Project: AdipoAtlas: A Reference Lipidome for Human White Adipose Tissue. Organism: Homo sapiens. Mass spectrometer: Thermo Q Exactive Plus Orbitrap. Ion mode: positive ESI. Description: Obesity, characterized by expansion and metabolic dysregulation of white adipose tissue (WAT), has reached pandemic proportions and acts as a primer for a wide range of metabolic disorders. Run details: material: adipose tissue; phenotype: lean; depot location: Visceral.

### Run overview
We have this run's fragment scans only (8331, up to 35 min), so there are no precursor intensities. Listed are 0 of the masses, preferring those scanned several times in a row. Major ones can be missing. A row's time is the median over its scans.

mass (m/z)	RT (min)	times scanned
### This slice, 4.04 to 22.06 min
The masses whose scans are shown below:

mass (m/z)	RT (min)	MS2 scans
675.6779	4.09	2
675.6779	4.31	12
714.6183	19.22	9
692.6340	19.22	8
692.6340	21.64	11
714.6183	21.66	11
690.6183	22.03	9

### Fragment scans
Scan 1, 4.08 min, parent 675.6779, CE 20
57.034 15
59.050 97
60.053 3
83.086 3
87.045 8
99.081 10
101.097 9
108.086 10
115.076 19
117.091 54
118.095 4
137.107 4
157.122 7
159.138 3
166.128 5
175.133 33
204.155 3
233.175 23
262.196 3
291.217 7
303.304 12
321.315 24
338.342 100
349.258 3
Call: Ion formula C44H87N2O2+; adduct and structure open. (p = 0.99).
Annotated peaks: 338.342 C22H44NO+; 321.315 C22H41O+; 303.304 C22H39+; 157.122 C9H17O2+; 137.107 C8H13N2+; 117.091 C6H13O2+; 115.076 C6H11O2+; 101.097 C6H13O+; 99.081 C6H11O+; 87.045 C4H7O2+; 59.050 C3H7O+; 57.034 C3H5O+

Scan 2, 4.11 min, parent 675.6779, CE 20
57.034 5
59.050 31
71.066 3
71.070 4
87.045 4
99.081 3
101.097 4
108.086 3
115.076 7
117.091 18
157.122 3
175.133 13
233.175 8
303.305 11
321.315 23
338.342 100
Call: Ion formula C44H87N2O2+; adduct and structure open. (p = 0.99).
Annotated peaks: 338.342 C22H44NO+; 321.315 C22H41O+; 303.305 C22H39+; 117.091 C6H13O2+; 115.076 C6H11O2+; 59.050 C3H7O+; 57.034 C3H5O+

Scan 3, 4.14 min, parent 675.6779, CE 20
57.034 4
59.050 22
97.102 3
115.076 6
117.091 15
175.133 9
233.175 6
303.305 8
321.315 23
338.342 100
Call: Ion formula C44H87N2O2+; adduct and structure open. (p = 0.98).
Annotated peaks: 338.342 C22H44NO+; 321.315 C22H41O+; 303.305 C22H39+; 117.091 C6H13O2+; 115.076 C6H11O2+; 59.050 C3H7O+

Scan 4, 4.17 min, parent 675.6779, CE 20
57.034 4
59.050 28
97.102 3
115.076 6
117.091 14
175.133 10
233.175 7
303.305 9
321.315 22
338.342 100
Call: Ion formula C44H87N2O2+; adduct and structure open. (p = 0.99).
Annotated peaks: 338.342 C22H44NO+; 321.315 C22H41O+; 303.305 C22H39+; 117.091 C6H13O2+; 115.076 C6H11O2+; 59.050 C3H7O+; 57.034 C3H5O+

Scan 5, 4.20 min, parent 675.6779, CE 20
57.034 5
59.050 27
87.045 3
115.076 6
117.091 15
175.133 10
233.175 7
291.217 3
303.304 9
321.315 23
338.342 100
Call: Ion formula C44H87N2O2+; adduct and structure open. (p = 0.99).
Annotated peaks: 338.342 C22H44NO+; 321.315 C22H41O+; 303.304 C22H39+; 117.091 C6H13O2+; 115.076 C6H11O2+; 59.050 C3H7O+; 57.034 C3H5O+

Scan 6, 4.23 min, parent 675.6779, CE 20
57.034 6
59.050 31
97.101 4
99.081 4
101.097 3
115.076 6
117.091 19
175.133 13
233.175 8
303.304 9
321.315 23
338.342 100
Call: Ion formula C44H87N2O2+; adduct and structure open. (p = 0.99).
Annotated peaks: 338.342 C22H44NO+; 321.315 C22H41O+; 303.304 C22H39+; 117.091 C6H13O2+; 115.076 C6H11O2+; 97.101 C7H13+; 59.050 C3H7O+; 57.034 C3H5O+

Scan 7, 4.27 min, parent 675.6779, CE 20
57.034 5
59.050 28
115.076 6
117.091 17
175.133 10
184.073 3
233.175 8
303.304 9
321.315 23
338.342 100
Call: Ion formula C44H87N2O2+; adduct and structure open. (p = 0.91).
Annotated peaks: 338.342 C22H44NO+; 321.315 C22H41O+; 303.304 C22H39+; 117.091 C6H13O2+; 115.076 C6H11O2+; 59.050 C3H7O+; 57.034 C3H5O+

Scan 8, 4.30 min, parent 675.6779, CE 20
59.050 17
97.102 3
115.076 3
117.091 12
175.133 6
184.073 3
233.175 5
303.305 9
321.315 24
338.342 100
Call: Ion formula C44H87N2O2+; adduct and structure open. (p = 0.98).
Annotated peaks: 338.342 C22H44NO+; 321.315 C22H41O+; 303.305 C22H39+; 117.091 C6H13O2+; 59.050 C3H7O+

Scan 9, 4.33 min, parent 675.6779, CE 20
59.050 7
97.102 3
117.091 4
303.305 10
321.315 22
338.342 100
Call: Ion formula C44H87N2O2+; adduct and structure open. (p = 0.98).
Annotated peaks: 338.342 C22H44NO+; 321.315 C22H41O+; 303.305 C22H39+; 117.091 C6H13O2+; 59.050 C3H7O+

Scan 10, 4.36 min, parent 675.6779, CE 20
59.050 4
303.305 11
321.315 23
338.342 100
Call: Ion formula C44H87N2O2+; adduct and structure open. (p = 0.98).
Annotated peaks: 338.342 C22H44NO+; 321.315 C22H41O+; 303.305 C22H39+; 59.050 C3H7O+

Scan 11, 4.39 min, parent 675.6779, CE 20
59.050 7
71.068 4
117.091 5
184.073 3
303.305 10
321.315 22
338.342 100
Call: Ion formula C44H87N2O2+; adduct and structure open. (p = 0.98).
Annotated peaks: 338.342 C22H44NO+; 321.315 C22H41O+; 303.305 C22H39+; 117.091 C6H13O2+; 59.050 C3H7O+

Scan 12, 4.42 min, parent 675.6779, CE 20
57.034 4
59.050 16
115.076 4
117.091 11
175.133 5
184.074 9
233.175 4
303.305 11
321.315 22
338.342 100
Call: Ion formula C44H87N2O2+; adduct and structure open. (p = 0.98).
Annotated peaks: 338.342 C22H44NO+; 321.315 C22H41O+; 303.305 C22H39+; 117.091 C6H13O2+; 59.050 C3H7O+

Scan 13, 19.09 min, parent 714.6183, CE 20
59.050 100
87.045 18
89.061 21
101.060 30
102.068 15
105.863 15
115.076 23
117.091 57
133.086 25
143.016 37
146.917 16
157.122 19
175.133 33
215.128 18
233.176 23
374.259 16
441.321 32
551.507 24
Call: Best ion formula, uncertain: C47H81NNaO2+. This ion alone may not settle the call. (p = 0.55).
Annotated peaks: 157.122 C9H17O2+; 117.091 C6H13O2+; 115.076 C6H11O2+; 101.060 C5H9O2+; 87.045 C4H7O2+; 59.050 C3H7O+

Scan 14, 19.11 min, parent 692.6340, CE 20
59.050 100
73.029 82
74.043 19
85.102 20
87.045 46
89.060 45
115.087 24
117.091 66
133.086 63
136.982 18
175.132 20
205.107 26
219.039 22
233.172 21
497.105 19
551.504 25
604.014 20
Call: Best ion formula, uncertain: C47H82NO2+. (p = 0.56).
Annotated peaks: 117.091 C6H13O2+; 87.045 C4H7O2+; 85.102 C6H13+; 73.029 C3H5O2+; 59.050 C3H7O+

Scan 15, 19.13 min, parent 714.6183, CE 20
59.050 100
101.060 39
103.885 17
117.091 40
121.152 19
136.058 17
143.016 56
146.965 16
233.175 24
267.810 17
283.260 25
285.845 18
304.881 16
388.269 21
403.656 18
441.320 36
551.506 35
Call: Best ion formula, uncertain: C47H81NNaO2+. This ion alone may not settle the call. (p = 0.65).
Annotated peaks: 283.260 C18H35O2+; 117.091 C6H13O2+; 101.060 C5H9O2+; 59.050 C3H7O+

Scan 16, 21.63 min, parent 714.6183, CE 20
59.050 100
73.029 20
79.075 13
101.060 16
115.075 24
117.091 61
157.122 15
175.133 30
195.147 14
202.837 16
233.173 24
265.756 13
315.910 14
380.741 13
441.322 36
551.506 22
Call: Best ion formula, uncertain: C47H81NNaO2+. This ion alone may not settle the call. (p = 0.77).
Annotated peaks: 157.122 C9H17O2+; 117.091 C6H13O2+; 115.075 C6H11O2+; 101.060 C5H9O2+; 73.029 C3H5O2+; 59.050 C3H7O+

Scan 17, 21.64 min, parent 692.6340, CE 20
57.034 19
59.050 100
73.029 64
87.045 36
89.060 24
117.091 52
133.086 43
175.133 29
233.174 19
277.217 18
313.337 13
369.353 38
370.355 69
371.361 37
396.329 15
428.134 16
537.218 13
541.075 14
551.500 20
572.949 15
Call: Likely formula C47H78O2 ([M+NH4]+, ion C47H82NO2+). (p = 0.79). Likely class: Steroids and steroid derivatives.
Annotated peaks: 396.329 C27H42NO+; 369.353 C27H45+; 277.217 C18H29O2+; 117.091 C6H13O2+; 87.045 C4H7O2+; 73.029 C3H5O2+; 59.050 C3H7O+; 57.034 C3H5O+
Candidates for C47H78O2 [M+NH4]+, with the chance of each: CCCCCC=CCC=CCC=CCC=CCCCC(=O)OC1CCC2(C)C(CCC3C2CCC2(C)C(C(C)CCCC(C)C)CCC32)C1: 0.17; other: 0.83

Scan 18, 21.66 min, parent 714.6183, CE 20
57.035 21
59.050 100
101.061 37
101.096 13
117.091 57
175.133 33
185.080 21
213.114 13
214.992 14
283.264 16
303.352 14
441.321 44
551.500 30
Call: Best ion formula, uncertain: C47H81NNaO2+. This ion alone may not settle the call. (p = 0.78).
Annotated peaks: 283.264 C18H35O2+; 117.091 C6H13O2+; 101.096 C6H13O+; 101.061 C5H9O2+; 59.050 C3H7O+; 57.035 C3H5O+

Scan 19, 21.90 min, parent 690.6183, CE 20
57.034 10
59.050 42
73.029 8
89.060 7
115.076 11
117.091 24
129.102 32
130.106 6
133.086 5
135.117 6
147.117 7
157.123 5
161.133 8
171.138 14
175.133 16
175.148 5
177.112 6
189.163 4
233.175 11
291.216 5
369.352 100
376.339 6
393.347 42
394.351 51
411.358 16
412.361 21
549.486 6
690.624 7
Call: Ion formula C47H80NO2+; adduct and structure open. (p = 0.98). Likely class: Steroids and steroid derivatives.
Annotated peaks: 690.624 C47H80NO2+ precursor; 412.361 C28H46NO+; 369.352 C27H45+; 175.148 C13H19+; 171.138 C10H19O2+; 161.133 C12H17+; 157.123 C9H17O2+; 147.117 C11H15+; 135.117 C10H15+; 117.091 C6H13O2+; 115.076 C6H11O2+; 73.029 C3H5O2+; 59.050 C3H7O+; 57.034 C3H5O+

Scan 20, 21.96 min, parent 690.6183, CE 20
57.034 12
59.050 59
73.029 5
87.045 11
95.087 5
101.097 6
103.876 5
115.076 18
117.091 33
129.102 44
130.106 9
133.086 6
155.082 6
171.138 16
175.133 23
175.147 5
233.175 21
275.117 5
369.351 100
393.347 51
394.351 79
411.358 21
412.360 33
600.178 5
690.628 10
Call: Ion formula C47H80NO2+; adduct and structure open. (p = 0.97). Likely class: Steroids and steroid derivatives.
Annotated peaks: 412.360 C28H46NO+; 411.358 C29H47O+; 394.351 C28H44N+; 369.351 C27H45+; 175.147 C13H19+; 171.138 C10H19O2+; 117.091 C6H13O2+; 115.076 C6H11O2+; 101.097 C6H13O+; 95.087 C7H11+; 87.045 C4H7O2+; 73.029 C3H5O2+; 59.050 C3H7O+; 57.034 C3H5O+

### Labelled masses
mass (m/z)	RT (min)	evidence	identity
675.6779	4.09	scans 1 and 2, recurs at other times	C44H87N2O2+ (perhaps background, or a peak's tail)
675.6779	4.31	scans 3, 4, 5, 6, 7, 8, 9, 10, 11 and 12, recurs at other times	C44H87N2O2+ (perhaps background, or a peak's tail)
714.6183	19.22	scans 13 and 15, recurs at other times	tentatively C47H81NNaO2+ (perhaps background, or a peak's tail)
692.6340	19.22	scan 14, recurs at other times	tentatively C47H82NO2+ (perhaps background, or a peak's tail)
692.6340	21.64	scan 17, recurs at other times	probably C47H78O2 [M+NH4]+ (perhaps background, or a peak's tail)
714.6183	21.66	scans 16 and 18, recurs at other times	tentatively C47H81NNaO2+ (perhaps background, or a peak's tail)
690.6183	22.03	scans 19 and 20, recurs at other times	C47H80NO2+ (perhaps background, or a peak's tail)